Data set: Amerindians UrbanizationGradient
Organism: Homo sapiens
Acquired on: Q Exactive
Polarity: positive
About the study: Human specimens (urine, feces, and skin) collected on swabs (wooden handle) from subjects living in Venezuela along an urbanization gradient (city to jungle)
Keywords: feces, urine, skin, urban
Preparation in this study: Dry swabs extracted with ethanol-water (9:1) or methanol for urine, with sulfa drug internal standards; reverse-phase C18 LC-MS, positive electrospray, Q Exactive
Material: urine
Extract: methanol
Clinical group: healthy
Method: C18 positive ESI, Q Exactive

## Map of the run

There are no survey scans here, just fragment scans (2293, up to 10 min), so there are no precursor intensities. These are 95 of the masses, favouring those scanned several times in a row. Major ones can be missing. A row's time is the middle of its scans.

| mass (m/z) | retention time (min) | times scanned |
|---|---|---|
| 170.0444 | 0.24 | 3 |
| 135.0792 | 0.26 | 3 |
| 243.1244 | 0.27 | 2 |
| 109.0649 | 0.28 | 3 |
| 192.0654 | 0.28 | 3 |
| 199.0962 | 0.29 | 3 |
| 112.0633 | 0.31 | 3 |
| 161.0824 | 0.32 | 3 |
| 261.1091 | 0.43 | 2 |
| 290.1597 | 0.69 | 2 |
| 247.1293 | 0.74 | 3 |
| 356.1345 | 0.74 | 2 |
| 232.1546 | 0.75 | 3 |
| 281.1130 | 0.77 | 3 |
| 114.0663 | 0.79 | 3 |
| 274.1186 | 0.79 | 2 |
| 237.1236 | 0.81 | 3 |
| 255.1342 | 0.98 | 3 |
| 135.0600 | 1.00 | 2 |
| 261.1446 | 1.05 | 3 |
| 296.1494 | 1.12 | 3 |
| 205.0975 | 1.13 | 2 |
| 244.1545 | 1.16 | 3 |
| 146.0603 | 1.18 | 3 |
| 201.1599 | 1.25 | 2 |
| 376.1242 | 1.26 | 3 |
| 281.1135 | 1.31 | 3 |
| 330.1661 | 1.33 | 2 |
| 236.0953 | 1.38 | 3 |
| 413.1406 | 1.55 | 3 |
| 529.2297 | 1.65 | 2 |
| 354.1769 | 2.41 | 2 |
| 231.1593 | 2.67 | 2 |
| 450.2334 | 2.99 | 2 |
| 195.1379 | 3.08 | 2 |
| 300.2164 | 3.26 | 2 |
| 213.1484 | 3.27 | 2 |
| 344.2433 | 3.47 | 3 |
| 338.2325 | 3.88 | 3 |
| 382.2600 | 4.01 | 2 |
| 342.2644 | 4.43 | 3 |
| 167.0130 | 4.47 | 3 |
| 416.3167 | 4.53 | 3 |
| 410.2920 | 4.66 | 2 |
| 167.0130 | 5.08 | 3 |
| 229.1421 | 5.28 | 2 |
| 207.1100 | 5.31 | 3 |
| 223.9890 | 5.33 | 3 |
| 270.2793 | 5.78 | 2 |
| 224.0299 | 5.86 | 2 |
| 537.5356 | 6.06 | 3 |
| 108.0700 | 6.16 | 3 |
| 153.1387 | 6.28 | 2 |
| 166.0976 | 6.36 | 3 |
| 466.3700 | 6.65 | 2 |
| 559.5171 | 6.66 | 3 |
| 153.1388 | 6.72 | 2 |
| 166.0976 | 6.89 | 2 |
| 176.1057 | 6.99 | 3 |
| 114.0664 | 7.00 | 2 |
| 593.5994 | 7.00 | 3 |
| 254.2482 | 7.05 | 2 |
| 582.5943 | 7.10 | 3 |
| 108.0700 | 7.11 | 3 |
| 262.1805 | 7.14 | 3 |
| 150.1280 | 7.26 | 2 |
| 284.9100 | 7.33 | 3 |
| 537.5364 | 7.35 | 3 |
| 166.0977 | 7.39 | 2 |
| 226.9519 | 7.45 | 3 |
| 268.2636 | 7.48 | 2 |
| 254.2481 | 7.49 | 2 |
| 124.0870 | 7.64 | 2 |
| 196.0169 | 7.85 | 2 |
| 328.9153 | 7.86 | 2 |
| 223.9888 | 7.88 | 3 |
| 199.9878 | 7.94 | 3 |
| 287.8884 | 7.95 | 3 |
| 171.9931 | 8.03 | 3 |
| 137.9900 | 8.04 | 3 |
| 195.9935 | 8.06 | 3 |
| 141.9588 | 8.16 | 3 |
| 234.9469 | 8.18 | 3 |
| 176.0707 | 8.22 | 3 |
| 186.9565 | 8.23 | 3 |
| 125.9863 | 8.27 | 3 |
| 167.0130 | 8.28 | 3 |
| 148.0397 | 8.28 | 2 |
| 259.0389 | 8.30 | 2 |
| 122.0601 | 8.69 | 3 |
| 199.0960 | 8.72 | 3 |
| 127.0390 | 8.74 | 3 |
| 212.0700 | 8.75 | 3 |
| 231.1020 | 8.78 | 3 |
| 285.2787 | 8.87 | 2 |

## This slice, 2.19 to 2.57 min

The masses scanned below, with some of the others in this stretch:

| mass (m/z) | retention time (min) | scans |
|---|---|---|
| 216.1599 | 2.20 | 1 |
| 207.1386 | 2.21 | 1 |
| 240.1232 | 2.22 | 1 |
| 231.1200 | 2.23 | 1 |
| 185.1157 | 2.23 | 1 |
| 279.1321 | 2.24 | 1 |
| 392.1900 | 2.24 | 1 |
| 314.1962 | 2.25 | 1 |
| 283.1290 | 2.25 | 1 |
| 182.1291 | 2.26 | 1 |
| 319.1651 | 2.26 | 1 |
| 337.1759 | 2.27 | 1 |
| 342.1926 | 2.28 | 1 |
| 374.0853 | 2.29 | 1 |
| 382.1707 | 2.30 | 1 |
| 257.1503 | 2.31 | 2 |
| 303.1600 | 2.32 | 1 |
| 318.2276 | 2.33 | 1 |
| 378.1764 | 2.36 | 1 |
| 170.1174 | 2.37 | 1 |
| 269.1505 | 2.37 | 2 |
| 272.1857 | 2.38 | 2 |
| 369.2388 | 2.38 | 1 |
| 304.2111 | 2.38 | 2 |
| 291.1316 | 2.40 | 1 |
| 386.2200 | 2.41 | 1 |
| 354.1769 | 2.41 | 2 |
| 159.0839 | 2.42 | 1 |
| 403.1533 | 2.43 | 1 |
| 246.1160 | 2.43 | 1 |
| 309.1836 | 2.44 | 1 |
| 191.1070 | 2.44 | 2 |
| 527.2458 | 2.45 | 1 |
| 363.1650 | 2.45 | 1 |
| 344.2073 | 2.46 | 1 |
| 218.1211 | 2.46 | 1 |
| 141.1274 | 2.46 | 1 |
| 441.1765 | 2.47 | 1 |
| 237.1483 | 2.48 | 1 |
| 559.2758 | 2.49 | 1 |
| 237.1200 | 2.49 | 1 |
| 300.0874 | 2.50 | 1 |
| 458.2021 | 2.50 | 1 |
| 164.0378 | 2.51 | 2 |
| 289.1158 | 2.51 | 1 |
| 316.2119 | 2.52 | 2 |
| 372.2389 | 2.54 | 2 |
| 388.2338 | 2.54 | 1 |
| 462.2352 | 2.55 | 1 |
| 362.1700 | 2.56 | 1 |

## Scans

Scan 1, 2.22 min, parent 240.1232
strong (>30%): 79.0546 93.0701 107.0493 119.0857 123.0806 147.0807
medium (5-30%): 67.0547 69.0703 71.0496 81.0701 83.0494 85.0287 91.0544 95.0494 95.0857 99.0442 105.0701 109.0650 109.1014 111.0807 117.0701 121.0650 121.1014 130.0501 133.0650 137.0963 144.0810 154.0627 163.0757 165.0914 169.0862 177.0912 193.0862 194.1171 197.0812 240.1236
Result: Tentatively the lipid FA 10:3;O amide of glycine (C12H17NO4, [M+H]+).
Peaks: 240.1236: C12H18NO4+ precursor; 197.0812: C10H13O4+ (C2H5N lost); 194.1171: C11H16NO2+ (CH2O2 lost); 193.0862: C11H13O3+ (CH5NO lost); 177.0912: C11H13O2+ (CH5NO2 lost); 169.0862: C9H13O3+ (C3H5NO lost); 165.0914: C10H13O2+ (C2H5NO2 lost); 163.0757: C10H11O2+ (C2H7NO2 lost); 147.0807: C10H11O+ (C2H7NO3 lost); 144.0810: C10H10N+; 137.0963: C9H13O+ (C3H5NO3 lost); 133.0650: C9H9O+ (C3H9NO3 lost); 130.0501: C5H8NO3+ (C7H10O lost); 123.0806: C8H11O+ (C4H7NO3 lost); 121.1014: C9H13+ (C3H5NO4 lost); 121.0650: C8H9O+ (C4H9NO3 lost); 119.0857: C9H11+ (C3H7NO4 lost); 117.0701: C9H9+ (C3H9NO4 lost); 111.0807: C7H11O+ (C5H7NO3 lost); 109.1014: C8H13+ (C4H5NO4 lost); 109.0650: C7H9O+ (C5H9NO3 lost); 107.0493: C7H7O+ (C5H11NO3 lost); 105.0701: C8H9+ (C4H9NO4 lost); 99.0442: C5H7O2+ (C7H11NO2 lost); 95.0857: C7H11+ (C5H7NO4 lost); 95.0494: C6H7O+ (C6H11NO3 lost); 93.0701: C7H9+ (C5H9NO4 lost); 91.0544: C7H7+ (C5H11NO4 lost); 85.0287: C4H5O2+ (C8H13NO2 lost); 83.0494: C5H7O+ (C7H11NO3 lost); 81.0701: C6H9+ (C6H9NO4 lost); 79.0546: C6H7+ (C6H11NO4 lost); 71.0496: C4H7O+ (C8H11NO3 lost); 69.0703: C5H9+ (C7H9NO4 lost); 67.0547: C5H7+ (C7H11NO4 lost)

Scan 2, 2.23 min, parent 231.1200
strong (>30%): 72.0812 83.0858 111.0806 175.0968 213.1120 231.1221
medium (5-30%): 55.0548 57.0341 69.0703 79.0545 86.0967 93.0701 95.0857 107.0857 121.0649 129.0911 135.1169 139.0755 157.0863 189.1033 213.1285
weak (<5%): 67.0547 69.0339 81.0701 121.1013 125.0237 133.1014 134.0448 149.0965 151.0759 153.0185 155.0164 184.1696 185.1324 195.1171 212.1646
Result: Best ion formula, uncertain: C11H19O5+.
Peaks: 231.1221: C11H19O5+ precursor; 213.1120: C11H17O4+ (H2O lost); 175.0968: C8H15O4+ (C3H4O lost); 157.0863: C8H13O3+ (C3H6O2 lost); 149.0965: C10H13O+; 139.0755: C8H11O2+ (C3H8O3 lost); 135.1169: C10H15+ (CH4O5 lost); 129.0911: C7H13O2+ (C4H6O3 lost); 121.1013: C9H13+ (C2H6O5 lost); 121.0649: C8H9O+; 111.0806: C7H11O+ (C4H8O4 lost); 107.0857: C8H11+ (C3H8O5 lost); 95.0857: C7H11+ (C4H8O5 lost); 93.0701: C7H9+ (C4H10O5 lost); 83.0858: C6H11+ (C5H8O5 lost); 81.0701: C6H9+ (C5H10O5 lost); 79.0545: C6H7+ (C5H12O5 lost); 69.0703: C5H9+ (C6H10O5 lost); 69.0339: C4H5O+ (C7H14O4 lost); 67.0547: C5H7+ (C6H12O5 lost); 57.0341: C3H5O+ (C8H14O4 lost); 55.0548: C4H7+ (C7H12O5 lost)

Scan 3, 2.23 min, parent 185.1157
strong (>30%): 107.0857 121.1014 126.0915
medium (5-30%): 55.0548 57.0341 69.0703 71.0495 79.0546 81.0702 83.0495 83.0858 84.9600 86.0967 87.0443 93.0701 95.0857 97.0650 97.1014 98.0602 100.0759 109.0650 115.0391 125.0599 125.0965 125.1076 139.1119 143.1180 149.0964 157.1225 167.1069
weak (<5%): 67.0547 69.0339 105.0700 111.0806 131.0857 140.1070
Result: Ion formula C10H17O3+; adduct and structure open.
Peaks: 167.1069: C10H15O2+ (H2O lost); 157.1225: C9H17O2+ (CO lost); 149.0964: C10H13O+ (2 H2O lost); 139.1119: C9H15O+ (CH2O2 lost); 131.0857: C10H11+ (3 H2O lost); 125.0965: C8H13O+ (C2H4O2 lost); 125.0599: C7H9O2+ (C3H8O lost); 121.1014: C9H13+ (CH2O2 + H2O lost); 115.0391: C5H7O3+ (C5H10 lost); 109.0650: C7H9O+ (C3H8O2 lost); 107.0857: C8H11+ (C2H6O3 lost); 105.0700: C8H9+; 97.1014: C7H13+ (C3H4O3 lost); 97.0650: C6H9O+ (C4H8O2 lost); 95.0857: C7H11+ (C3H6O3 lost); 93.0701: C7H9+ (C3H8O3 lost); 87.0443: C4H7O2+ (C6H10O lost); 83.0858: C6H11+ (C4H6O3 lost); 83.0495: C5H7O+ (C5H10O2 lost); 81.0702: C6H9+ (C4H8O3 lost); 79.0546: C6H7+ (C4H10O3 lost); 71.0495: C4H7O+ (C6H10O2 lost); 69.0703: C5H9+ (C5H8O3 lost); 69.0339: C4H5O+ (C6H12O2 lost); 67.0547: C5H7+ (C5H10O3 lost); 57.0341: C3H5O+ (C7H12O2 lost); 55.0548: C4H7+ (C6H10O3 lost)

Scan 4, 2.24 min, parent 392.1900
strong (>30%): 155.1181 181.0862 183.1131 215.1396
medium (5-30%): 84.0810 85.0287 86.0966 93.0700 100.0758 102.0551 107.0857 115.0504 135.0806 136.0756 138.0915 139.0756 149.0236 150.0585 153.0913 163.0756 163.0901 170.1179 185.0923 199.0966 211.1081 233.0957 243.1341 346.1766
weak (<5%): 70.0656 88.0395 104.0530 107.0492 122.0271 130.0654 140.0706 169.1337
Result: Best ion formula, uncertain: C17H30NO9+. A better scan would help confirm this. Some main peaks are unassigned, so the spectrum may be mixed.

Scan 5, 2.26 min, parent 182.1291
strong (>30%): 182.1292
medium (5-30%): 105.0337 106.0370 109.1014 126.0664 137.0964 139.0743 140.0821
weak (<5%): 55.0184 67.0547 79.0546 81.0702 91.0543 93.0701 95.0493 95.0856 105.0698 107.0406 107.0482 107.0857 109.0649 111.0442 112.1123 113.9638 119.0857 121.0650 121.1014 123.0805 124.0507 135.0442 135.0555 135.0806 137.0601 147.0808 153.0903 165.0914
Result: C9H16N3O+; most likely C9H15N3O as [M+H]+. No structure assigned.
Peaks: 182.1292: C9H16N3O+ precursor; 140.0821: C6H10N3O+ (C3H6 lost); 139.0743: C6H9N3O+•; 126.0664: C5H8N3O+ (C4H8 lost); 124.0507: C5H6N3O+ (C4H10 lost); 123.0805: C8H11O+ (CH5N3 lost); 121.0650: C8H9O+ (CH7N3 lost); 112.1123: C7H14N+ (C2H2N2O lost); 109.1014: C8H13+ (CH3N3O lost); 109.0649: C7H9O+ (C2H7N3 lost); 107.0857: C8H11+ (CH5N3O lost); 105.0698: C8H9+ (CH7N3O lost); 95.0856: C7H11+ (C2H5N3O lost); 95.0493: C6H7O+ (C3H9N3 lost); 93.0701: C7H9+ (C2H7N3O lost); 91.0543: C7H7+ (C2H9N3O lost); 81.0702: C6H9+ (C3H7N3O lost); 79.0546: C6H7+ (C3H9N3O lost); 67.0547: C5H7+ (C4H9N3O lost); 55.0184: C3H3O+ (C6H13N3 lost)

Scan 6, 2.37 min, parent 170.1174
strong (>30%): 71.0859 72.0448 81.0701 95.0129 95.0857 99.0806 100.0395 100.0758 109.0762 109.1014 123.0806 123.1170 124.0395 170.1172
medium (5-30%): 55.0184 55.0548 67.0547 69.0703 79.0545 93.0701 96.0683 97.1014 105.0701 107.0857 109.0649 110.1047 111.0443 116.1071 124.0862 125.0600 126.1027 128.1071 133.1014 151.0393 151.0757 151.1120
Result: Ion formula C9H16NO2+; adduct and structure open.
Peaks: 170.1172: C9H16NO2+ precursor; 128.1071: C7H14NO+ (C2H2O lost); 125.0600: C7H9O2+ (C2H7N lost); 123.0806: C8H11O+ (CH5NO lost); 116.1071: C6H14NO+ (C3H2O lost); 111.0443: C6H7O2+ (C3H9N lost); 109.1014: C8H13+ (CH3NO2 lost); 109.0649: C7H9O+ (C2H7NO lost); 107.0857: C8H11+ (CH5NO2 lost); 105.0701: C8H9+; 100.0758: C5H10NO+ (C4H6O lost); 100.0395: C4H6NO2+ (C5H10 lost); 99.0806: C6H11O+ (C3H5NO lost); 97.1014: C7H13+ (C2H3NO2 lost); 95.0857: C7H11+ (C2H5NO2 lost); 93.0701: C7H9+ (C2H7NO2 lost); 81.0701: C6H9+ (C3H7NO2 lost); 79.0545: C6H7+ (C3H9NO2 lost); 72.0448: C3H6NO+ (C6H10O lost); 71.0859: C5H11+ (C4H5NO2 lost); 69.0703: C5H9+ (C4H7NO2 lost); 67.0547: C5H7+ (C4H9NO2 lost); 55.0548: C4H7+ (C5H9NO2 lost); 55.0184: C3H3O+ (C6H13NO lost)

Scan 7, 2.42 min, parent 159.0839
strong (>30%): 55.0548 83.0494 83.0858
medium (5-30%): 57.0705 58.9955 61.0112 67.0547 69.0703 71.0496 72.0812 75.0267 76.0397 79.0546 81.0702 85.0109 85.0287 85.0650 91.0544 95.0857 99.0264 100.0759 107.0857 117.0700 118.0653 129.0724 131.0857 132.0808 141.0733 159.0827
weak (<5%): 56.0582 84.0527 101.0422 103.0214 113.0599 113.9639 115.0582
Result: Ion formula C8H15OS+; adduct and structure open.
Peaks: 159.0827: C8H15OS+ precursor; 141.0733: C8H13S+ (H2O lost); 129.0724: C7H13S+ (CH2O lost); 107.0857: C8H11+; 103.0214: C4H7OS+ (C4H8 lost); 101.0422: C5H9S+ (C3H6O lost); 99.0264: C5H7S+ (C3H8O lost); 95.0857: C7H11+ (CH4OS lost); 91.0544: C7H7+; 85.0650: C5H9O+ (C3H6S lost); 85.0109: C4H5S+ (C4H10O lost); 83.0858: C6H11+ (C2H4OS lost); 83.0494: C5H7O+ (C3H8S lost); 81.0702: C6H9+ (C2H6OS lost); 79.0546: C6H7+; 75.0267: C3H7S+ (C5H8O lost); 71.0496: C4H7O+ (C4H8S lost); 69.0703: C5H9+ (C3H6OS lost); 67.0547: C5H7+ (C3H8OS lost); 61.0112: C2H5S+ (C6H10O lost); 58.9955: C2H3S+ (C6H12O lost); 57.0705: C4H9+ (C4H6OS lost); 55.0548: C4H7+ (C4H8OS lost)
Candidates for C8H14OS [M+H]+, with the chance of each: CC(C)=CC(=O)SC(C)C (0.25); 5-butylthiolan-2-one, CCCCC1CCC(=O)S1 (0.05); 4-butylsulfanylbut-3-en-2-one, CCCCSC=CC(C)=O (0.04); none of these (0.66)

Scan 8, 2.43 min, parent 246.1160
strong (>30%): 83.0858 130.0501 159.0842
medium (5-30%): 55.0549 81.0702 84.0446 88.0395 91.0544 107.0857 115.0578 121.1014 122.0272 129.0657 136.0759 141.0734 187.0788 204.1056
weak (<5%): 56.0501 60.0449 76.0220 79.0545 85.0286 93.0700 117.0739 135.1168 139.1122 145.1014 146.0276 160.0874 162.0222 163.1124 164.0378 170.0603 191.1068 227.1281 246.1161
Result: Ion formula C11H20NO3S+; adduct and structure open. This ion alone may not settle the call.
Peaks: 246.1161: C11H20NO3S+ precursor; 204.1056: C9H18NO2S+ (C2H2O lost); 187.0788: C9H15O2S+ (C2H5NO lost); 163.1124: C11H15O+; 162.0222: C5H8NO3S+ (C6H12 lost); 159.0842: C8H15OS+ (C3H5NO2 lost); 141.0734: C8H13S+ (C3H7NO3 lost); 136.0759: C8H10NO+; 130.0501: C5H8NO3+ (C6H12S lost); 122.0272: C3H8NO2S+ (C8H12O lost); 121.1014: C9H13+ (C2H7NO3S lost); 115.0578: C6H11S+ (C5H9NO3 lost); 107.0857: C8H11+ (C3H9NO3S lost); 91.0544: C7H7+; 88.0395: C3H6NO2+ (C8H14OS lost); 84.0446: C4H6NO+ (C7H14O2S lost); 83.0858: C6H11+ (C5H9NO3S lost); 81.0702: C6H9+ (C5H11NO3S lost); 55.0549: C4H7+ (C7H13NO3S lost)

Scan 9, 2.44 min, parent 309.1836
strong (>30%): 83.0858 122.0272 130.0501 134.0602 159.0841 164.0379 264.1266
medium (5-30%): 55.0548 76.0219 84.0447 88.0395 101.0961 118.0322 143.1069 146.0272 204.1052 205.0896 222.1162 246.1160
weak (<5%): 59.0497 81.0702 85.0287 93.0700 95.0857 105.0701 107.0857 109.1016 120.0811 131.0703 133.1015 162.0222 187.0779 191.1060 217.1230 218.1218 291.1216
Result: Tentative formulas, best first: C13H29N2O4S+, score 0.19. Precursor loses C2H7N to 264.1266. By mass alone: 88.0395 C3H6NO2+, 84.0447 C4H6NO+, 83.0858 C6H11+, 55.0548 C4H7+.

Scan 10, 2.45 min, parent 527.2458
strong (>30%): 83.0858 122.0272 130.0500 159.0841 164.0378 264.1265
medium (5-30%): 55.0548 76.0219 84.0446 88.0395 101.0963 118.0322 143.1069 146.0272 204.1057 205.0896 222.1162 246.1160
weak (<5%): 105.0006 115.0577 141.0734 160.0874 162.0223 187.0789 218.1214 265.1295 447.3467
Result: Best ion formula, uncertain: C22H43N2O8S2+. This ion alone may not settle the call.
Peaks: 264.1265: C11H22NO4S+; 246.1160: C11H20NO3S+; 222.1162: C9H20NO3S+; 218.1214: C10H20NO2S+; 205.0896: C9H17O3S+; 204.1057: C9H18NO2S+; 164.0378: C5H10NO3S+; 159.0841: C8H15OS+; 146.0272: C5H8NO2S+; 143.1069: C8H15O2+; 130.0500: C5H8NO3+; 122.0272: C3H8NO2S+; 118.0322: C4H8NOS+; 101.0963: C6H13O+; 88.0395: C3H6NO2+; 84.0446: C4H6NO+; 83.0858: C6H11+; 76.0219: C2H6NS+; 55.0548: C4H7+

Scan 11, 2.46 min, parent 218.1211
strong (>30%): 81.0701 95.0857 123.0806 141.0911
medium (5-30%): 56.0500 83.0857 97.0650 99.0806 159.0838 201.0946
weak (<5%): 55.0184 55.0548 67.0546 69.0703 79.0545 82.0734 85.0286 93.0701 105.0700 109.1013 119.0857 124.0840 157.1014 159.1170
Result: Best ion formula, uncertain: C10H20NO2S+.
Peaks: 201.0946: C10H17O2S+ (NH3 lost); 159.0838: C8H15OS+ (C2H5NO lost); 141.0911: C8H13O2+ (C2H7NS lost); 123.0806: C8H11O+; 105.0700: C8H9+; 99.0806: C6H11O+ (C4H9NOS lost); 97.0650: C6H9O+ (C4H11NOS lost); 95.0857: C7H11+ (C3H9NO2S lost); 83.0857: C6H11+ (C4H9NO2S lost); 81.0701: C6H9+ (C4H11NO2S lost); 67.0546: C5H7+ (C5H13NO2S lost); 56.0500: C3H6N+ (C7H14O2S lost); 55.0548: C4H7+ (C6H13NO2S lost)

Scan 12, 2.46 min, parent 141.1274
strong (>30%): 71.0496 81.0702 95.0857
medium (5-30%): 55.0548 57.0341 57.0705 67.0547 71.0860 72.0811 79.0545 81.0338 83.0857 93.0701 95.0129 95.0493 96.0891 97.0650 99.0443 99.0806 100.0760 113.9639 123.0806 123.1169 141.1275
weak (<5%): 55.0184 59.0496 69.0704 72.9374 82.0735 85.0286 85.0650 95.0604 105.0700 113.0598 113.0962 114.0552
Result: Ion formula C9H17O+; adduct and structure open.
Peaks: 141.1275: C9H17O+ precursor; 123.1169: C9H15+ (H2O lost); 99.0806: C6H11O+ (C3H6 lost); 97.0650: C6H9O+ (C3H8 lost); 95.0857: C7H11+ (C2H6O lost); 93.0701: C7H9+; 85.0650: C5H9O+ (C4H8 lost); 83.0857: C6H11+ (C3H6O lost); 81.0702: C6H9+ (C3H8O lost); 79.0545: C6H7+; 71.0860: C5H11+ (C4H6O lost); 71.0496: C4H7O+ (C5H10 lost); 69.0704: C5H9+ (C4H8O lost); 67.0547: C5H7+ (C4H10O lost); 57.0705: C4H9+ (C5H8O lost); 57.0341: C3H5O+ (C6H12 lost); 55.0548: C4H7+ (C5H10O lost)

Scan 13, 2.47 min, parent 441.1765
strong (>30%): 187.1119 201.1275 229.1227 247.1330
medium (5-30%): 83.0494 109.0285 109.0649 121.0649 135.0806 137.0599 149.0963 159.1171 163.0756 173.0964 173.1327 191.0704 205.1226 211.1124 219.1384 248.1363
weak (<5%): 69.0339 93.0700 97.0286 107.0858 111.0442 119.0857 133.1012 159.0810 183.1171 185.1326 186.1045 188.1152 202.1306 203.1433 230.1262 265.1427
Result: C21H29O10+; most likely C21H28O10 as [M+H]+. No structure assigned.
Peaks: 265.1427: C15H21O4+ (C6H8O6 lost); 247.1330: C15H19O3+ (C6H10O7 lost); 229.1227: C15H17O2+; 219.1384: C14H19O2+; 211.1124: C15H15O+; 205.1226: C13H17O2+; 201.1275: C14H17O+; 191.0704: C11H11O3+; 187.1119: C13H15O+; 173.1327: C13H17+; 173.0964: C12H13O+; 163.0756: C10H11O2+; 159.1171: C12H15+; 149.0963: C10H13O+; 137.0599: C8H9O2+; 135.0806: C9H11O+; 121.0649: C8H9O+; 111.0442: C6H7O2+; 109.0649: C7H9O+; 109.0285: C6H5O2+; 83.0494: C5H7O+; 69.0339: C4H5O+

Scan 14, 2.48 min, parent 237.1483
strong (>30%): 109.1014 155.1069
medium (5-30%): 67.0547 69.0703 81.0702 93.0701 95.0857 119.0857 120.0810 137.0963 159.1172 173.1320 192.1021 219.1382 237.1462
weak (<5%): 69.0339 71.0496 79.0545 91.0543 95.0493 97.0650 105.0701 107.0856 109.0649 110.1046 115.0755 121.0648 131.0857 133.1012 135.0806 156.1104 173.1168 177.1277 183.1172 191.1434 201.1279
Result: Level 4: C14H21O3+.
Peaks: 237.1462: C14H21O3+ precursor; 219.1382: C14H19O2+ (H2O lost); 201.1279: C14H17O+ (2 H2O lost); 173.1320: C13H17+ (CH2O2 + H2O lost); 159.1172: C12H15+ (C2H6O3 lost); 155.1069: C9H15O2+ (C5H6O lost); 137.0963: C9H13O+ (C5H8O2 lost); 135.0806: C9H11O+ (C5H10O2 lost); 119.0857: C9H11+ (C5H10O3 lost); 109.1014: C8H13+ (C6H8O3 lost); 107.0856: C8H11+ (C6H10O3 lost); 105.0701: C8H9+ (C6H12O3 lost); 95.0857: C7H11+ (C7H10O3 lost); 95.0493: C6H7O+ (C8H14O2 lost); 93.0701: C7H9+ (C7H12O3 lost); 81.0702: C6H9+ (C8H12O3 lost); 69.0703: C5H9+ (C9H12O3 lost); 67.0547: C5H7+ (C9H14O3 lost)

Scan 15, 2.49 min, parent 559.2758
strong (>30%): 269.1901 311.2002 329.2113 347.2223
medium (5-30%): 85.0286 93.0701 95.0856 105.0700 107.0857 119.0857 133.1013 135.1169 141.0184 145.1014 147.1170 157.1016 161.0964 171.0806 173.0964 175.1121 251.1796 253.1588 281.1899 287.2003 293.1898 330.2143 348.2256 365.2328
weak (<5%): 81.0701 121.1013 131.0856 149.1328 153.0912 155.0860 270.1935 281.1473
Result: C27H43O12+; most likely C27H42O12 as [M+H]+. No structure assigned. Likely class: Steroids and steroid derivatives.
Peaks: 365.2328: C21H33O5+ (C6H10O7 lost); 347.2223: C21H31O4+; 329.2113: C21H29O3+; 293.1898: C21H25O+; 287.2003: C19H27O2+; 281.1899: C20H25O+; 269.1901: C19H25O+; 253.1588: C18H21O+; 251.1796: C19H23+; 175.1121: C12H15O+; 173.0964: C12H13O+; 171.0806: C12H11O+; 161.0964: C11H13O+; 157.1016: C12H13+; 155.0860: C12H11+; 153.0912: C9H13O2+; 149.1328: C11H17+; 147.1170: C11H15+; 145.1014: C11H13+; 141.0184: C6H5O4+; 135.1169: C10H15+; 133.1013: C10H13+; 131.0856: C10H11+; 121.1013: C9H13+; 119.0857: C9H11+; 107.0857: C8H11+; 105.0700: C8H9+; 95.0856: C7H11+; 93.0701: C7H9+; 85.0286: C4H5O2+; 81.0701: C6H9+

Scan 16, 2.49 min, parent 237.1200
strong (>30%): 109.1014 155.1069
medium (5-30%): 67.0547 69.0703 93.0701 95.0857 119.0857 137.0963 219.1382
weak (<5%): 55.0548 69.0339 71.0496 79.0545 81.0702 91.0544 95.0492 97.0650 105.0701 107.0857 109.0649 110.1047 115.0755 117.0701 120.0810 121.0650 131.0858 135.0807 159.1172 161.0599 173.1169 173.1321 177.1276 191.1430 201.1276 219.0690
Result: By mass alone: 155.1069 C9H15O2+, 137.0963 C9H13O+, 109.1014 C8H13+, 95.0857 C7H11+, 93.0701 C7H9+, 69.0703 C5H9+, 67.0547 C5H7+.

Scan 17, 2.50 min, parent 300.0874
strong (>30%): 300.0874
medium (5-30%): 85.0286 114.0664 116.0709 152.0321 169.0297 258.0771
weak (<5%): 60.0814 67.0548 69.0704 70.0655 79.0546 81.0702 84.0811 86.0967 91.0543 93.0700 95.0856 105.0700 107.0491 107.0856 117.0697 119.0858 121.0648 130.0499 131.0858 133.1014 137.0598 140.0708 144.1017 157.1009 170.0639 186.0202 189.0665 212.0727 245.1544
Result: C11H19NNaO5S+; most likely C11H19NO5S as [M+Na]+. No structure assigned. Likely class: Carboxylic acids and derivatives. This ion alone may not settle the call.
Peaks: 300.0874: C11H19NNaO5S+ precursor; 258.0771: C9H17NNaO4S+ (C2H2O lost); 212.0727: C8H15NNaO2S+ (C3H4O3 lost); 186.0202: C5H9NNaO3S+ (C6H10O2 lost); 170.0639: C8H12NOS+ (C3H7NaO4 lost); 169.0297: C6H10NaO2S+ (C5H9NO3 lost); 152.0321: C5H7NNaO3+ (C6H12O2S lost); 144.1017: C7H14NO2+ (C4H5NaO3S lost); 140.0708: C7H10NO2+ (C4H9NaO3S lost); 137.0598: C8H9O2+; 133.1014: C10H13+; 131.0858: C10H11+; 130.0499: C5H8NO3+ (C6H11NaO2S lost); 121.0648: C8H9O+; 119.0858: C9H11+; 117.0697: C9H9+; 116.0709: C5H10NO2+ (C6H9NaO3S lost); 107.0856: C8H11+ (C3H8NNaO5S lost); 107.0491: C7H7O+; 105.0700: C8H9+; 95.0856: C7H11+; 93.0700: C7H9+; 91.0543: C7H7+; 86.0967: C5H12N+; 85.0286: C4H5O2+; 84.0811: C5H10N+; 81.0702: C6H9+; 79.0546: C6H7+; 70.0655: C4H8N+; 69.0704: C5H9+; 67.0548: C5H7+; 60.0814: C3H10N+

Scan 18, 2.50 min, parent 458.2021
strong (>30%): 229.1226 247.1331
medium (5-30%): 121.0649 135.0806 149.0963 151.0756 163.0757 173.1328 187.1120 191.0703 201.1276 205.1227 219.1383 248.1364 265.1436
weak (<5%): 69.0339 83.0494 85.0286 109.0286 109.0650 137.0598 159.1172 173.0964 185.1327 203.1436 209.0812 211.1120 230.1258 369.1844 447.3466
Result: Appears at about the same time as scan 13, and the two masses fit one molecule, C21H28O10, as [M+H]+ there and [M+NH4]+ here. So this ion is probably C21H32NO10+.
Peaks: 265.1436: C15H21O4+ (C6H11NO6 lost); 247.1331: C15H19O3+; 229.1226: C15H17O2+; 219.1383: C14H19O2+; 205.1227: C13H17O2+; 201.1276: C14H17O+; 191.0703: C11H11O3+; 187.1120: C13H15O+; 173.1328: C13H17+; 173.0964: C12H13O+; 163.0757: C10H11O2+; 151.0756: C9H11O2+; 149.0963: C10H13O+; 135.0806: C9H11O+; 121.0649: C8H9O+; 83.0494: C5H7O+

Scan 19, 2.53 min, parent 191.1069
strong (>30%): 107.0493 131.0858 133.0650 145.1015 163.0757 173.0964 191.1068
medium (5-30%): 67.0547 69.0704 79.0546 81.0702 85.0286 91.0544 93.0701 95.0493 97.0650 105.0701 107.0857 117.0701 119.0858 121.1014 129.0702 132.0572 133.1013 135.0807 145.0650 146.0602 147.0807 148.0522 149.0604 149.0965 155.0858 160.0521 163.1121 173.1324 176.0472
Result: Ion formula C12H15O2+; adduct and structure open. May be an in-source fragment.
Peaks: 191.1068: C12H15O2+ precursor; 173.0964: C12H13O+ (H2O lost); 163.1121: C11H15O+ (CO lost); 163.0757: C10H11O2+ (C2H4 lost); 155.0858: C12H11+ (2 H2O lost); 149.0965: C10H13O+ (C2H2O lost); 149.0604: C9H9O2+ (C3H6 lost); 148.0522: C9H8O2+•; 147.0807: C10H11O+ (C2H4O lost); 145.1015: C11H13+ (CH2O2 lost); 145.0650: C10H9O+ (C2H6O lost); 135.0807: C9H11O+ (C3H4O lost); 133.1013: C10H13+ (C2H2O2 lost); 133.0650: C9H9O+ (C3H6O lost); 131.0858: C10H11+ (C2H4O2 lost); 129.0702: C10H9+ (C2H6O2 lost); 121.1014: C9H13+ (C3H2O2 lost); 119.0858: C9H11+ (C3H4O2 lost); 117.0701: C9H9+ (C3H6O2 lost); 107.0857: C8H11+ (C4H4O2 lost); 107.0493: C7H7O+ (C5H8O lost); 105.0701: C8H9+ (C4H6O2 lost); 97.0650: C6H9O+ (C6H6O lost); 95.0493: C6H7O+ (C6H8O lost); 93.0701: C7H9+ (C5H6O2 lost); 91.0544: C7H7+ (C5H8O2 lost); 85.0286: C4H5O2+ (C8H10 lost); 81.0702: C6H9+ (C6H6O2 lost); 79.0546: C6H7+ (C6H8O2 lost); 69.0704: C5H9+ (C7H6O2 lost); 67.0547: C5H7+ (C7H8O2 lost)

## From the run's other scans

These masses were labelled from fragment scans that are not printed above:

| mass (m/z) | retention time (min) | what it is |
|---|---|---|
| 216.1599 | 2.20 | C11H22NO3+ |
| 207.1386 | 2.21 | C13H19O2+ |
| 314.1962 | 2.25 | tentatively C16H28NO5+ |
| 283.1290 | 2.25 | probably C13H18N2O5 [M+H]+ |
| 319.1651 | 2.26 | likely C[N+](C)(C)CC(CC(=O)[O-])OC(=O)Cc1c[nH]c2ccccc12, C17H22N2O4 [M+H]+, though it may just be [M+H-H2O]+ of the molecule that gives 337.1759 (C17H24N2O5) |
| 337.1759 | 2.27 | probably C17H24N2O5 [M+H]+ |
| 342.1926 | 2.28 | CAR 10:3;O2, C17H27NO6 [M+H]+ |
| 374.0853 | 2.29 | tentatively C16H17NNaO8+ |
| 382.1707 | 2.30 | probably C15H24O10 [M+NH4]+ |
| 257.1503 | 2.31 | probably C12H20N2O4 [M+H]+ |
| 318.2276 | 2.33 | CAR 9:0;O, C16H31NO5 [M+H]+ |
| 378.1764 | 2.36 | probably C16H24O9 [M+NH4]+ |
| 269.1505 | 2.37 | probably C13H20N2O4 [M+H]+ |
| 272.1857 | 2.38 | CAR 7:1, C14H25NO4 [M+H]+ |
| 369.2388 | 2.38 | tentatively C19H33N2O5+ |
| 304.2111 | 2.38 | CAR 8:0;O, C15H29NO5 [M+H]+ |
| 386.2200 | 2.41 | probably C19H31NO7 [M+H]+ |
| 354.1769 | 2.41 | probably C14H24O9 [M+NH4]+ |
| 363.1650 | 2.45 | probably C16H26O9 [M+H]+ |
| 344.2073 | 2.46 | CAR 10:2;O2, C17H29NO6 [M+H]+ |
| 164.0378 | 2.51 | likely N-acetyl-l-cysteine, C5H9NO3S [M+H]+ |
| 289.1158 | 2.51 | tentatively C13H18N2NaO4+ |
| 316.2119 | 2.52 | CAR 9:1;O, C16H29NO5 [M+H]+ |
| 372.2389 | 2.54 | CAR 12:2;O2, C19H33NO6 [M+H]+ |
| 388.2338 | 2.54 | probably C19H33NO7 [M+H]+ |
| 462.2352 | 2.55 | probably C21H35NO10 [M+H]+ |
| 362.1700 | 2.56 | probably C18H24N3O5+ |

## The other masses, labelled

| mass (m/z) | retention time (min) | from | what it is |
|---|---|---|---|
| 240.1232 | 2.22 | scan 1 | tentatively FA 10:3;O amide of glycine, C12H17NO4 [M+H]+ |
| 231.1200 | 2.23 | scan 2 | tentatively C11H19O5+ |
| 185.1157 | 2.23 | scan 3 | C10H17O3+ |
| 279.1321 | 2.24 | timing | probably [M+Na]+ of the molecule that gives 257.1503 (C12H20N2O4) |
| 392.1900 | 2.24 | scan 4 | tentatively C17H30NO9+ (the spectrum may be mixed) |
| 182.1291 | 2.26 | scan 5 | probably C9H15N3O [M+H]+ |
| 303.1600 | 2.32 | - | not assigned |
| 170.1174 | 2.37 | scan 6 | C9H16NO2+ |
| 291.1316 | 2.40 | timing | probably [M+Na]+ of the molecule that gives 269.1505 (C13H20N2O4) |
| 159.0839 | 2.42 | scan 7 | C8H15OS+ |
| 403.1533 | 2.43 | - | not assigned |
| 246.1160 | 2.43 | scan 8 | probably C11H20NO3S+ |
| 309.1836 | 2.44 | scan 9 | not assigned |
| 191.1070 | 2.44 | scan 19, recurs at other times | C12H15O2+ (perhaps background, or a peak's tail) |
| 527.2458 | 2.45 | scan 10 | tentatively C22H43N2O8S2+ |
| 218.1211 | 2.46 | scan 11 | tentatively C10H20NO2S+ |
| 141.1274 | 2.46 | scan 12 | C9H17O+ |
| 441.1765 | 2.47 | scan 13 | probably C21H28O10 [M+H]+ |
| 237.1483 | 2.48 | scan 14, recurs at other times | C14H21O3+ (perhaps background, or a peak's tail) |
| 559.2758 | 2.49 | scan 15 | probably C27H42O12 [M+H]+ |
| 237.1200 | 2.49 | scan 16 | not assigned |
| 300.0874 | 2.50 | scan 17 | probably C11H19NO5S [M+Na]+ |
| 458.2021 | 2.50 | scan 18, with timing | probably [M+NH4]+ of the molecule that gives 441.1765 (C21H28O10) |

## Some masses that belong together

- At 2.31 min, 2 masses probably come from one molecule, C12H20N2O4: 257.1503 [M+H]+ and 279.1321 [M+Na]+.
- At 2.37 min, 2 masses probably come from one molecule, C13H20N2O4: 269.1505 [M+H]+ and 291.1316 [M+Na]+.
- At 2.47 min, 2 masses probably come from one molecule, C21H28O10: 441.1765 [M+H]+ and 458.2021 [M+NH4]+.